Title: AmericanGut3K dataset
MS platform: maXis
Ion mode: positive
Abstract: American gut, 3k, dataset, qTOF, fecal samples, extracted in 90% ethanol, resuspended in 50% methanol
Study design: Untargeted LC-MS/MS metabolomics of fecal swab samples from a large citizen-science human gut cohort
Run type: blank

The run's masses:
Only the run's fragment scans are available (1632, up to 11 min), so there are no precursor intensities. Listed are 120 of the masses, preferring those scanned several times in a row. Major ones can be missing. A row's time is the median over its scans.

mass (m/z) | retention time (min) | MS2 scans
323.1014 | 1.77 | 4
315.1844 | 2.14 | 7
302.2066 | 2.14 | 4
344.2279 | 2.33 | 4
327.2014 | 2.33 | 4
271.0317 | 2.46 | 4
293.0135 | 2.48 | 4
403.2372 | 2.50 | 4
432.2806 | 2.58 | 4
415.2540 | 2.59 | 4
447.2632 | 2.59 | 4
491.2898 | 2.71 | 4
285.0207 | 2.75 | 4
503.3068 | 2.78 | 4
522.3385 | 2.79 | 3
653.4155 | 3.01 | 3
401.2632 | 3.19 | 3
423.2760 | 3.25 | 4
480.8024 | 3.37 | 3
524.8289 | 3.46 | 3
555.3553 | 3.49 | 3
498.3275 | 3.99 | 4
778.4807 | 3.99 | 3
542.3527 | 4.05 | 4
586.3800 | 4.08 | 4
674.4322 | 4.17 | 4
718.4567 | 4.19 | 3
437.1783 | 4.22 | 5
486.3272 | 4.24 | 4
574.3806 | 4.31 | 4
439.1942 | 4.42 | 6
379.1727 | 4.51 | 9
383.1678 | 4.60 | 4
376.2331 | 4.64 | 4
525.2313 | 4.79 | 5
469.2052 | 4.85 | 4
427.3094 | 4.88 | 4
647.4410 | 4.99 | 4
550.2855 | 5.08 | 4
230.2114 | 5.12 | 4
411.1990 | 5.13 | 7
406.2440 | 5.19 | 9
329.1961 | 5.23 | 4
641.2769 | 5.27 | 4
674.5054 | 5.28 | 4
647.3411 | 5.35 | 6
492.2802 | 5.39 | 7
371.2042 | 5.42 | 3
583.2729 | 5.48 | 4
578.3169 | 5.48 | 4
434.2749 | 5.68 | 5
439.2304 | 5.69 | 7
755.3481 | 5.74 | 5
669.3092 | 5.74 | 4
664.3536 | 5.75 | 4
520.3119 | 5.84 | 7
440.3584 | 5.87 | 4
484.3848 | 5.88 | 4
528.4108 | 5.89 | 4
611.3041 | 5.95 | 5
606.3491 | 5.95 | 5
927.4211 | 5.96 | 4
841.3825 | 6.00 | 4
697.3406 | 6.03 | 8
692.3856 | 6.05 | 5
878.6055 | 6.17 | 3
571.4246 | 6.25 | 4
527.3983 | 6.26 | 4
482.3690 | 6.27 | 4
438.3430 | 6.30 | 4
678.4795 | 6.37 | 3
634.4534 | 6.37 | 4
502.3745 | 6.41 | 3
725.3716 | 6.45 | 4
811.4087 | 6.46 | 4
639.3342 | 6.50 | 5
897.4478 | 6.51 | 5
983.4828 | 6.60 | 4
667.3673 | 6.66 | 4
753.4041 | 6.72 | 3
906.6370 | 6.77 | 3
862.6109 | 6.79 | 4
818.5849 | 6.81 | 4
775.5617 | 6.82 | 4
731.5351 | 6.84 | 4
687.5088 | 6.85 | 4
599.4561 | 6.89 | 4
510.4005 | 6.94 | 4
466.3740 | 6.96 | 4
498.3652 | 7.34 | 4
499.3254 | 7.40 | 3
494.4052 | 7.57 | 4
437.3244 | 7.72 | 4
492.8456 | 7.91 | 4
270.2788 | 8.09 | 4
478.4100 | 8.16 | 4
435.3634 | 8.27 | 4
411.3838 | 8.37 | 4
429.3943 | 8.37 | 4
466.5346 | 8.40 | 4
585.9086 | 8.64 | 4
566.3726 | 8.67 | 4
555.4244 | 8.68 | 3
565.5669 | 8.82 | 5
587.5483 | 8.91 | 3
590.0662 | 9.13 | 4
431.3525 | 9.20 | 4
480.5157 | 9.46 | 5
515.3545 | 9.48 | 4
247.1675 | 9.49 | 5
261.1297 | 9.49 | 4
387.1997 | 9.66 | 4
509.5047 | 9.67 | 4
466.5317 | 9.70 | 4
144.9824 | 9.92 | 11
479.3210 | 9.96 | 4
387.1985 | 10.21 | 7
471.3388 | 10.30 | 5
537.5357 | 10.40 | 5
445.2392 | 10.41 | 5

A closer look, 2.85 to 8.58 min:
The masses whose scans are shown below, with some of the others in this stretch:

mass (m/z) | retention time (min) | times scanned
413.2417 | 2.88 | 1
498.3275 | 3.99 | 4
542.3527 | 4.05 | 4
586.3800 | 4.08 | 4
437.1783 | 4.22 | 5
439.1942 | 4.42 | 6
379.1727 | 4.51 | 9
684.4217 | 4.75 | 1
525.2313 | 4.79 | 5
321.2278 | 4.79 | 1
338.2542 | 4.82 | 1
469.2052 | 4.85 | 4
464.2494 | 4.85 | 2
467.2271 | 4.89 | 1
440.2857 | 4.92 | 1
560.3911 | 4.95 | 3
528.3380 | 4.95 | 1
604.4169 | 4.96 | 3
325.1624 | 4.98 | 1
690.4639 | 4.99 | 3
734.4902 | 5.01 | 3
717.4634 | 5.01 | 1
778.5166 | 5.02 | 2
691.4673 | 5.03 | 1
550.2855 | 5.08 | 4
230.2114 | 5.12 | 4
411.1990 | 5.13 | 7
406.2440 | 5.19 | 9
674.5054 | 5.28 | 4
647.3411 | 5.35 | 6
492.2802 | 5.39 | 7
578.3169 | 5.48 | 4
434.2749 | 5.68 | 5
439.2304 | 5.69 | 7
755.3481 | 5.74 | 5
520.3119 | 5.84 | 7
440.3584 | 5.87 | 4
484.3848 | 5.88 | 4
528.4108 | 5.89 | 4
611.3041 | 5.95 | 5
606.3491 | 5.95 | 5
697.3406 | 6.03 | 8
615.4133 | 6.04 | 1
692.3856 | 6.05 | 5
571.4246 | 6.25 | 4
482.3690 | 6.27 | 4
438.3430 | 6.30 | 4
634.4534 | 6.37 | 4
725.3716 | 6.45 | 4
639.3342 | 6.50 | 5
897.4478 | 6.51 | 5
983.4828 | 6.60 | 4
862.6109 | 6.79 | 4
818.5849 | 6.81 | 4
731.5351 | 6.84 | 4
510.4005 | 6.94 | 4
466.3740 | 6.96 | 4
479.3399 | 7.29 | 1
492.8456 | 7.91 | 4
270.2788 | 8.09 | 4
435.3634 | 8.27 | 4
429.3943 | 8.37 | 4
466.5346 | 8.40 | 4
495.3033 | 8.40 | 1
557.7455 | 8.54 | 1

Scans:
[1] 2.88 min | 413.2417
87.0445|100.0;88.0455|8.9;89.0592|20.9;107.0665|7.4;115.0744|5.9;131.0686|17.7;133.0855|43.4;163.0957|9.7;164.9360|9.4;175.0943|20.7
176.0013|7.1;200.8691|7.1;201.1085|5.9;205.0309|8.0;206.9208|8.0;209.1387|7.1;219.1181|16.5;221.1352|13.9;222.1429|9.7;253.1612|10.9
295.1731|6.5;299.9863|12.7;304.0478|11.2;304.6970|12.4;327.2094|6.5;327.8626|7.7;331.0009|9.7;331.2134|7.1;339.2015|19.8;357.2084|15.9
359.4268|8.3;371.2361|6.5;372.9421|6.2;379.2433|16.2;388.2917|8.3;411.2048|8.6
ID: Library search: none. No confident formula. Low-mass fragments fit 89.0592 C4H9O2+, 87.0445 C4H7O2+. Possible markers: 89.0592 (polyethylene glycol unit).

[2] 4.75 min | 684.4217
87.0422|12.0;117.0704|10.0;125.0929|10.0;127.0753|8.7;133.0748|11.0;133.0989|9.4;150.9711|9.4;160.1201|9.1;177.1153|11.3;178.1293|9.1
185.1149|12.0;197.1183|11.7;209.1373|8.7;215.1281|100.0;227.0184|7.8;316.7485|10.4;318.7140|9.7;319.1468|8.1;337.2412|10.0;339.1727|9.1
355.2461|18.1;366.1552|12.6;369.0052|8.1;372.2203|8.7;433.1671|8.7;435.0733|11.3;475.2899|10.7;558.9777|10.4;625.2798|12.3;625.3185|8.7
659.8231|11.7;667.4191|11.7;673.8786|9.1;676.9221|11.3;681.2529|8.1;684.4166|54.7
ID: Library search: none. No confident formula. Low-mass fragments fit 127.0753 C7H11O2+, 117.0704 C9H9+.

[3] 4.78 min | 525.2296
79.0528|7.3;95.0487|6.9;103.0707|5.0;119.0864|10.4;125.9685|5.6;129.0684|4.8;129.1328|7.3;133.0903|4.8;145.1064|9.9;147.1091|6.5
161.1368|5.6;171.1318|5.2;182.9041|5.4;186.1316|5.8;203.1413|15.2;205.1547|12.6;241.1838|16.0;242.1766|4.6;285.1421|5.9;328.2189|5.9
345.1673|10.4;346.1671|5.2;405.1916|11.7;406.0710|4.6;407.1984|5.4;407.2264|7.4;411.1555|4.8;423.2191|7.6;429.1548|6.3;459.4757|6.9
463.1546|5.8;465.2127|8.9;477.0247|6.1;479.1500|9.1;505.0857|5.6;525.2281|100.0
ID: Ion formula probably C24H38NaO11+.

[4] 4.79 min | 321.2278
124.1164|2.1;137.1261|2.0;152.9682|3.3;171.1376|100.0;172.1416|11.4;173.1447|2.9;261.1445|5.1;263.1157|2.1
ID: [M+H]+ of C16H32O6, probably 2-[2-[2-(2-hydroxyethoxy)ethoxy]ethoxy]ethyl octanoate, CCCCCCCC(=O)OCCOCCOCCOCCO. Likely class: Fatty Acyls. A better scan would help confirm this.
Ranked candidates for C16H32O6 [M+H]+:
- 2-[2-[2-(2-hydroxyethoxy)ethoxy]ethoxy]ethyl octanoate, CCCCCCCC(=O)OCCOCCOCCOCCO, p=74%
- other, p=26%
Peak assignments:
- m/z 171.1376 C10H19O2+ (piece *CCOC(=O)CCCCCCC)

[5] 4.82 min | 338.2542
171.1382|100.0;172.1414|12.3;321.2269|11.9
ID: Comes out with scan 4, and the two masses fit one molecule, C16H32O6, as [M+H]+ there and [M+NH4]+ here. [M+NH4]+ of C16H32O6, probably 2-[2-[2-(2-hydroxyethoxy)ethoxy]ethoxy]ethyl octanoate, CCCCCCCC(=O)OCCOCCOCCOCCO. Likely class: Fatty Acyls.
Ranked candidates for C16H32O6 [M+NH4]+:
- 2-[2-[2-(2-hydroxyethoxy)ethoxy]ethoxy]ethyl octanoate, CCCCCCCC(=O)OCCOCCOCCOCCO, p=70%
- CCCCC(CC)C(=O)OCCOCCOCCOCCO, p=4%
- other, p=26%
Peak assignments:
- m/z 171.1382 C10H19O2+ (piece *CCOC(=O)CCCCCCC)
- m/z 321.2269 C16H33O6+

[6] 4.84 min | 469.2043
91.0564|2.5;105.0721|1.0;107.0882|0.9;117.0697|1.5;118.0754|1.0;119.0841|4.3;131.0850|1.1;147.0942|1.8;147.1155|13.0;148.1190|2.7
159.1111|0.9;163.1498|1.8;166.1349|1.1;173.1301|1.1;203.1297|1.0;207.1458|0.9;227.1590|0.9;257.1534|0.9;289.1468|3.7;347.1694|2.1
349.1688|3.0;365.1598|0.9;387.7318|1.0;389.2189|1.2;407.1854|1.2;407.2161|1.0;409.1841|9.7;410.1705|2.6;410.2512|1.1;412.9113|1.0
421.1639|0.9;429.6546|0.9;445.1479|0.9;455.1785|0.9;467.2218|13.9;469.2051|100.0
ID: Ion formula probably C21H34NaO10+. A better scan would help confirm this.

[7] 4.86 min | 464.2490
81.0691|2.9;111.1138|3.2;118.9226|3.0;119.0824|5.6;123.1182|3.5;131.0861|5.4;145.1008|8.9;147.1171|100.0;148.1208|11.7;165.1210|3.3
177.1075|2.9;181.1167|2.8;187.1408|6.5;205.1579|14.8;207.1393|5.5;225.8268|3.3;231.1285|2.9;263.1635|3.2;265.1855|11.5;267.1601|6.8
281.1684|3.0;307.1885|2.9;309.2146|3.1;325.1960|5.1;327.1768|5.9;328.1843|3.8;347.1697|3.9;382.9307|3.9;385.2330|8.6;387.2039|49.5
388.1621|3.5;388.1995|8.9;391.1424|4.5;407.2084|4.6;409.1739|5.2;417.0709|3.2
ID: Ion formula probably C21H38NO10+. A better scan would help confirm this.
Peak assignments:
- m/z 131.0861 C10H11+
- m/z 145.1008 C11H13+
- m/z 147.1171 C11H15+
- m/z 205.1579 C14H21O+
- m/z 267.1601 C15H23O4+

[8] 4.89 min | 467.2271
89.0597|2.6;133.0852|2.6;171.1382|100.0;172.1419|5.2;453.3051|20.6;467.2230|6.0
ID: Ion formula probably C22H36NaO9+. A better scan would help confirm this.
Peak assignments:
- m/z 171.1382 C10H19O2+
- m/z 467.2230 precursor

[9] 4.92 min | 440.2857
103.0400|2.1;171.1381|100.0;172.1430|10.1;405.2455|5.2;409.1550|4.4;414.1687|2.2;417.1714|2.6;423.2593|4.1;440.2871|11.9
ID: [M+NH4]+ of C20H38O9, probably CCCCCCCC(=O)OCCOCCOCCOCCOCCOCC(=O)O. A better scan would help confirm this.
Ranked candidates for C20H38O9 [M+NH4]+:
- CCCCCCCC(=O)OCCOCCOCCOCCOCCOCC(=O)O, p=73%
- other, p=27%
Peak assignments:
- m/z 171.1381 C10H19O2+ (piece *CCOC(=O)CCCCCCC)
- m/z 405.2455 C20H37O8+
- m/z 423.2593 C20H39O9+
- m/z 440.2871 precursor

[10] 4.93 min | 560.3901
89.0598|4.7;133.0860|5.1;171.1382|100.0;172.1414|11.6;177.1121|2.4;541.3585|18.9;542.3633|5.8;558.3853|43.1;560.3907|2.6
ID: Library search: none. No confident formula. Low-mass fragments fit 171.1382 C10H19O2+.

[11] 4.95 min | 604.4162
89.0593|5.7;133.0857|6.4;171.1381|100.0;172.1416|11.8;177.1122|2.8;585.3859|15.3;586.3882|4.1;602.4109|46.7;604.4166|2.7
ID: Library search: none. No confident formula. Low-mass fragments fit 171.1381 C10H19O2+, 89.0593 C4H9O2+.

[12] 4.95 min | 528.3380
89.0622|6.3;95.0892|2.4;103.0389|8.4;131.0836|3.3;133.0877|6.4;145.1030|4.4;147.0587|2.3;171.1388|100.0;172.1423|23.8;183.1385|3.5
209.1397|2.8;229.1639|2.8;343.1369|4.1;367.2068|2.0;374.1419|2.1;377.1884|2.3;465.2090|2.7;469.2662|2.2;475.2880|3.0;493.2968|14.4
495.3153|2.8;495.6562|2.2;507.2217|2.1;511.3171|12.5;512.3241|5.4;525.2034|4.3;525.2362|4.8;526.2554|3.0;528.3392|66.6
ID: Ion formula probably C24H50NO11+. A better scan would help confirm this.

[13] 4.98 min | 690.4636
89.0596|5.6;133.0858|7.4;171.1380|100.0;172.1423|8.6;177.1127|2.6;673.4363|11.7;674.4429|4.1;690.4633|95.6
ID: [M+NH4]+ of C32H64O14, probably CCCCCCCC(=O)OCCOCCOCCOCCOCCOCCOCCOCCOCCOCCOCCOCCO. Likely class: Fatty Acyls.
Ranked candidates for C32H64O14 [M+NH4]+:
- CCCCCCCC(=O)OCCOCCOCCOCCOCCOCCOCCOCCOCCOCCOCCOCCO, p=78%
- other, p=22%
Peak assignments:
- m/z 89.0596 C4H9O2+ (piece *CCOCCO)
- m/z 171.1380 C10H19O2+ (piece *CCOC(=O)CCCCCCC)
- m/z 673.4363 C32H65O14+
- m/z 690.4633 precursor

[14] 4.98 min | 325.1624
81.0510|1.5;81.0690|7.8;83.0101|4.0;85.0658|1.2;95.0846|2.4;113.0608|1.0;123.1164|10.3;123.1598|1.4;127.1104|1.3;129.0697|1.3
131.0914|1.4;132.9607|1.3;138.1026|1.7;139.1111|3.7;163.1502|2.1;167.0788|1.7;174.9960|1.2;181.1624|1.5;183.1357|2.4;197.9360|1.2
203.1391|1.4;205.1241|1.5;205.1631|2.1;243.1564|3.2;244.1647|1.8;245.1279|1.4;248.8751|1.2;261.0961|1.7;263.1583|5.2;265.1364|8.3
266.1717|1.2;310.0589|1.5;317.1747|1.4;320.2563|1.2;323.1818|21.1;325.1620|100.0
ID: Ion formula probably C15H26NaO6+. A better scan would help confirm this.

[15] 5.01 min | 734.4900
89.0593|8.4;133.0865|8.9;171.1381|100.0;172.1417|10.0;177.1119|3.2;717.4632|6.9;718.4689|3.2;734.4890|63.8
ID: [M+NH4]+ of C34H68O15, probably CCCCCCCC(=O)OCCOCCOCCOCCOCCOCCOCCOCCOCCOCCOCCOCCOCCO. Likely class: Fatty Acyls.
Ranked candidates for C34H68O15 [M+NH4]+:
- CCCCCCCC(=O)OCCOCCOCCOCCOCCOCCOCCOCCOCCOCCOCCOCCOCCO, p=74%
- CCCCC(CC)C(=O)OCCOCCOCCOCCOCCOCCOCCOCCOCCOCCOCCOCCOCCO, p=4%
- other, p=22%
Peak assignments:
- m/z 89.0593 C4H9O2+ (piece *CCOCCO)
- m/z 171.1381 C10H19O2+ (piece *CCOC(=O)CCCCCCC)
- m/z 717.4632 C34H69O15+
- m/z 734.4890 precursor

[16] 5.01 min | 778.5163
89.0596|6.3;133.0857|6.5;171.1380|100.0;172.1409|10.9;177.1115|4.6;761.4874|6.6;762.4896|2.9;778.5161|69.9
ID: [M+NH4]+ of C36H72O16, probably CCCCCCCC(=O)OCCOCCOCCOCCOCCOCCOCCOCCOCCOCCOCCOCCOCCOCCO. Likely class: Fatty Acyls.
Ranked candidates for C36H72O16 [M+NH4]+:
- CCCCCCCC(=O)OCCOCCOCCOCCOCCOCCOCCOCCOCCOCCOCCOCCOCCOCCO, p=72%
- CCCCC(CC)C(=O)OCCOCCOCCOCCOCCOCCOCCOCCOCCOCCOCCOCCOCCOCCO, p=4%
- other, p=24%
Peak assignments:
- m/z 89.0596 C4H9O2+ (piece *CCOCCO)
- m/z 171.1380 C10H19O2+ (piece *CCOC(=O)CCCCCCC)
- m/z 177.1115 C8H17O4+ (piece *CCOCCOCCOCCO)
- m/z 761.4874 C36H73O16+
- m/z 778.5161 precursor

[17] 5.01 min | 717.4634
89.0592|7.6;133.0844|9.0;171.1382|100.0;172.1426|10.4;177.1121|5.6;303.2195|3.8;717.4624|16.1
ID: Appears at about the same time as scan 15, and together they fit one molecule, C34H68O15, as [M+NH4]+ there and [M+H]+ here. [M+H]+ of C34H68O15, probably CCCCCCCC(=O)OCCOCCOCCOCCOCCOCCOCCOCCOCCOCCOCCOCCOCCO. Likely class: Fatty Acyls.
Ranked candidates for C34H68O15 [M+H]+:
- CCCCCCCC(=O)OCCOCCOCCOCCOCCOCCOCCOCCOCCOCCOCCOCCOCCO, p=75%
- other, p=25%
Peak assignments:
- m/z 89.0592 C4H9O2+ (piece *CCOCCO)
- m/z 171.1382 C10H19O2+ (piece *CCOC(=O)CCCCCCC)
- m/z 177.1121 C8H17O4+ (piece *CCOCCOCCOCCO)
- m/z 717.4624 precursor

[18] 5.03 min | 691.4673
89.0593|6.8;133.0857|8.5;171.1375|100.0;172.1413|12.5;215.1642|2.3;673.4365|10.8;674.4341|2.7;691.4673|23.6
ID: [M+NH4]+ of C32H64O14, probably CCCCCCCC(=O)OCCOCCOCCOCCOCCOCCOCCOCCOCCOCCOCCOCCO. Likely class: Fatty Acyls. The selected precursor is its M+1 isotope peak.

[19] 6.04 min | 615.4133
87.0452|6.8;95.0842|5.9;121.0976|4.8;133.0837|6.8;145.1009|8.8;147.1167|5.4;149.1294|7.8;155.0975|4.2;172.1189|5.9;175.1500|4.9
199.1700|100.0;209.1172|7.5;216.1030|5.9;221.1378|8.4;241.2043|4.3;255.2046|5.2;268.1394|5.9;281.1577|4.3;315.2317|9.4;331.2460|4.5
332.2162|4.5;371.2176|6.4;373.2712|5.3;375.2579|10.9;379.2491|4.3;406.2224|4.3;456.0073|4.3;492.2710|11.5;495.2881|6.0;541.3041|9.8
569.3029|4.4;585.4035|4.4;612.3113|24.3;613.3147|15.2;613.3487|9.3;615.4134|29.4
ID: Ion formula probably C33H59O10+. A better scan would help confirm this.
Peak assignments:
- m/z 145.1009 C11H13+
- m/z 147.1167 C11H15+
- m/z 199.1700 C12H23O2+
- m/z 209.1172 C12H17O3+
- m/z 221.1378 C10H21O5+
- m/z 281.1577 C12H25O7+
- m/z 315.2317 C21H31O2+
- m/z 331.2460 C18H35O5+
- m/z 379.2491 C22H35O5+
- m/z 615.4134 precursor

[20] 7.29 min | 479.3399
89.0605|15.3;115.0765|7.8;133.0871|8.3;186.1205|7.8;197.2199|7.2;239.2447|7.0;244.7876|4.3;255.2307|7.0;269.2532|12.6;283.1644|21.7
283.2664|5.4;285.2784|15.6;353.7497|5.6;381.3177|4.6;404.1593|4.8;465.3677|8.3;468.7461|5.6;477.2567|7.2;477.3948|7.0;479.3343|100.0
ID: Ion formula probably C28H47O6+. A better scan would help confirm this.

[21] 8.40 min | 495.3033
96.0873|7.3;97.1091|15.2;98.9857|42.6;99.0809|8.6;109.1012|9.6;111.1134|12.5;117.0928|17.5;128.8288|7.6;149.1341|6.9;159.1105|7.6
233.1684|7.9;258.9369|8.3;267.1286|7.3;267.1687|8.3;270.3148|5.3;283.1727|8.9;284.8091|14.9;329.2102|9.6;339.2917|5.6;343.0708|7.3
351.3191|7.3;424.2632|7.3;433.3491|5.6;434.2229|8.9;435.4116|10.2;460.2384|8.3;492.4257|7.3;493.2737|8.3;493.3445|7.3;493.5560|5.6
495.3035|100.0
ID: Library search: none. No confident formula. Low-mass fragments fit 109.1012 C8H13+, 99.0809 C6H11O+.

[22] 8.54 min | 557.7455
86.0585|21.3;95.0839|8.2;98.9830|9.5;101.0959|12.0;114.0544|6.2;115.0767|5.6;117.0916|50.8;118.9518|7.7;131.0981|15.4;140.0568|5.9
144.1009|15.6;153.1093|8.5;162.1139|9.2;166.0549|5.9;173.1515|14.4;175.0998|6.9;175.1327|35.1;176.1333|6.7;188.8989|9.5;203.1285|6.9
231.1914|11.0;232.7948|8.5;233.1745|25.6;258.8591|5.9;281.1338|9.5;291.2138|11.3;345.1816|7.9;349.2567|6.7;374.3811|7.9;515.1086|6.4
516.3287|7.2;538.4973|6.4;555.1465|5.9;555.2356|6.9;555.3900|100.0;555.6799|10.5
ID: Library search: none. No confident formula. Low-mass fragments fit 117.0916 C6H13O2+, 114.0544 C5H8NO2+.

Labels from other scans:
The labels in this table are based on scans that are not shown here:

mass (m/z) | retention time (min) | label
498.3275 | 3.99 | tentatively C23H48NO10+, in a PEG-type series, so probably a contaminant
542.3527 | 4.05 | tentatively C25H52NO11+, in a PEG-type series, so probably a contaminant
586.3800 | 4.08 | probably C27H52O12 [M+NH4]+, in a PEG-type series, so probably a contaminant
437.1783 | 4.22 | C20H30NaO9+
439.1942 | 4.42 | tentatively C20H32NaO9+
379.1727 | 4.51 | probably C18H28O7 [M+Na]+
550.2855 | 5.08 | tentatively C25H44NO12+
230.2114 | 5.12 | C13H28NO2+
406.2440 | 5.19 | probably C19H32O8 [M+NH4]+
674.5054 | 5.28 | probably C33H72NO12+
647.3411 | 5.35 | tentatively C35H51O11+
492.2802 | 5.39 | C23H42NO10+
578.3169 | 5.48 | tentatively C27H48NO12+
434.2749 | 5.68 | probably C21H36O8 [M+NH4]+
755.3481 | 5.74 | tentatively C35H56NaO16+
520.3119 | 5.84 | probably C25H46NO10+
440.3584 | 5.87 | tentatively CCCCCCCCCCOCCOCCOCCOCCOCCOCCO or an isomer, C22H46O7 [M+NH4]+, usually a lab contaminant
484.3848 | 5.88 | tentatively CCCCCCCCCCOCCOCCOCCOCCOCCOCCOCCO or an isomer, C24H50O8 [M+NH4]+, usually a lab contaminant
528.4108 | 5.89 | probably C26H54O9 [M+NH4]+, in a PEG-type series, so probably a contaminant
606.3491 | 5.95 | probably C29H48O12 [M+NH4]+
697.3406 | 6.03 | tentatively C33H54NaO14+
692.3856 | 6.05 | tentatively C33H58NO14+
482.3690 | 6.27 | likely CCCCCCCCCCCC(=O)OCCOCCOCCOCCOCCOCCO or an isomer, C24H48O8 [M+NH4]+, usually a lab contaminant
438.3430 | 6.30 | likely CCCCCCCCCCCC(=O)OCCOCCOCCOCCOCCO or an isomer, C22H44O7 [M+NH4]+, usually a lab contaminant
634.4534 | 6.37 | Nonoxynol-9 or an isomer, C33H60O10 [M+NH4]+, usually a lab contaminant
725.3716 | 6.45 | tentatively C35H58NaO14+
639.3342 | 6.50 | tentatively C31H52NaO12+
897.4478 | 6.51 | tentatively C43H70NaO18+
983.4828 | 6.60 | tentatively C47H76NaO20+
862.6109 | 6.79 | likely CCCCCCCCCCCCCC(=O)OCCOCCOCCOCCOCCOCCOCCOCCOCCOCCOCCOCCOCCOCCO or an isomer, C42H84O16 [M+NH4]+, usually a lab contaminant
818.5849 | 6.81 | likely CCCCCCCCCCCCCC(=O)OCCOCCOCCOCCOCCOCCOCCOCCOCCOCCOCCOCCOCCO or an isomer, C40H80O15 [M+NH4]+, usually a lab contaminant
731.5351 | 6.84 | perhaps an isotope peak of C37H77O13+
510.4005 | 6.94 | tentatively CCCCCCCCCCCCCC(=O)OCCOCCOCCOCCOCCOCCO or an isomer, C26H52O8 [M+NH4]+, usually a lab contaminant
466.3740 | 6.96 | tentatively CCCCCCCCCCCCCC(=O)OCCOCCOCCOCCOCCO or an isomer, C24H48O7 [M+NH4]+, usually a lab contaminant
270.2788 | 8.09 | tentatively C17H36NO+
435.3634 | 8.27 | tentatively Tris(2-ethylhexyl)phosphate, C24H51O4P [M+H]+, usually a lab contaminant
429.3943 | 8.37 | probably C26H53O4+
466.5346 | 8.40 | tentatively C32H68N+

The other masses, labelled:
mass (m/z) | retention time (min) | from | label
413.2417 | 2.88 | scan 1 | not assigned
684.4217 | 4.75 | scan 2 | not assigned
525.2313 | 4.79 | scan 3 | tentatively C24H38NaO11+
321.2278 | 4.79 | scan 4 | likely 2-[2-[2-(2-hydroxyethoxy)ethoxy]ethoxy]ethyl octanoate, C16H32O6 [M+H]+, usually a lab contaminant
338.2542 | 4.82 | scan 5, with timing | probably [M+NH4]+ of the molecule that gives 321.2278 (C16H32O6), usually a lab contaminant
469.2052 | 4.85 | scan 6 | tentatively C21H34NaO10+
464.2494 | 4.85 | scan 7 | tentatively C21H38NO10+
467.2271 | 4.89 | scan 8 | tentatively C22H36NaO9+
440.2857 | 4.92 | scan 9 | likely CCCCCCCC(=O)OCCOCCOCCOCCOCCOCC(=O)O, C20H38O9 [M+NH4]+, usually a lab contaminant
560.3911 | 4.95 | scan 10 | not assigned
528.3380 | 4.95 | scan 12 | tentatively C24H50NO11+
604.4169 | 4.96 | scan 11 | not assigned
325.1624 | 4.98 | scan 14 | tentatively C15H26NaO6+
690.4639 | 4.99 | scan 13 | likely CCCCCCCC(=O)OCCOCCOCCOCCOCCOCCOCCOCCOCCOCCOCCOCCO, C32H64O14 [M+NH4]+, usually a lab contaminant
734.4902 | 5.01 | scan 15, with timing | probably [M+NH4]+ of the molecule that gives 717.4634 (C34H68O15), usually a lab contaminant
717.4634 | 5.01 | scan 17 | likely CCCCCCCC(=O)OCCOCCOCCOCCOCCOCCOCCOCCOCCOCCOCCOCCOCCO, C34H68O15 [M+H]+, usually a lab contaminant
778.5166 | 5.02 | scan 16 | likely CCCCCCCC(=O)OCCOCCOCCOCCOCCOCCOCCOCCOCCOCCOCCOCCOCCOCCO, C36H72O16 [M+NH4]+, usually a lab contaminant
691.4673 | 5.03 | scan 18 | perhaps an isotope peak of C32H68NO14+
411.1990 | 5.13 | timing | probably [M+Na]+ of the molecule that gives 406.2440 (C19H32O8)
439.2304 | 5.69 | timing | probably [M+Na]+ of the molecule that gives 434.2749 (C21H36O8)
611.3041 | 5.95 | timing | probably [M+Na]+ of the molecule that gives 606.3491 (C29H48O12)
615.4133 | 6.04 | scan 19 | tentatively C33H59O10+
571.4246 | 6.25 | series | probably a PEG-type polymer or detergent, one of a series with steps of C2H4O
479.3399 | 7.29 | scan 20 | tentatively C28H47O6+
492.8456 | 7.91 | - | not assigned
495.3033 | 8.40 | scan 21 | not assigned
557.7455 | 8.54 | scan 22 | not assigned

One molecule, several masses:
- At 4.79 min, 2 masses probably come from one molecule, likely 2-[2-[2-(2-hydroxyethoxy)ethoxy]ethoxy]ethyl octanoate (C16H32O6), usually a lab contaminant: 321.2278 [M+H]+ and 338.2542 [M+NH4]+.
- At 5.01 min, 2 masses probably come from one molecule, likely CCCCCCCC(=O)OCCOCCOCCOCCOCCOCCOCCOCCOCCOCCOCCOCCOCCO (C34H68O15), usually a lab contaminant: 717.4634 [M+H]+ and 734.4902 [M+NH4]+.
- At 5.19 min, 2 masses probably come from one molecule, C19H32O8: 406.2440 [M+NH4]+ and 411.1990 [M+Na]+.
- At 5.68 min, 2 masses probably come from one molecule, C21H36O8: 434.2749 [M+NH4]+ and 439.2304 [M+Na]+.
- At 5.95 min, 2 masses probably come from one molecule, C29H48O12: 606.3491 [M+NH4]+ and 611.3041 [M+Na]+.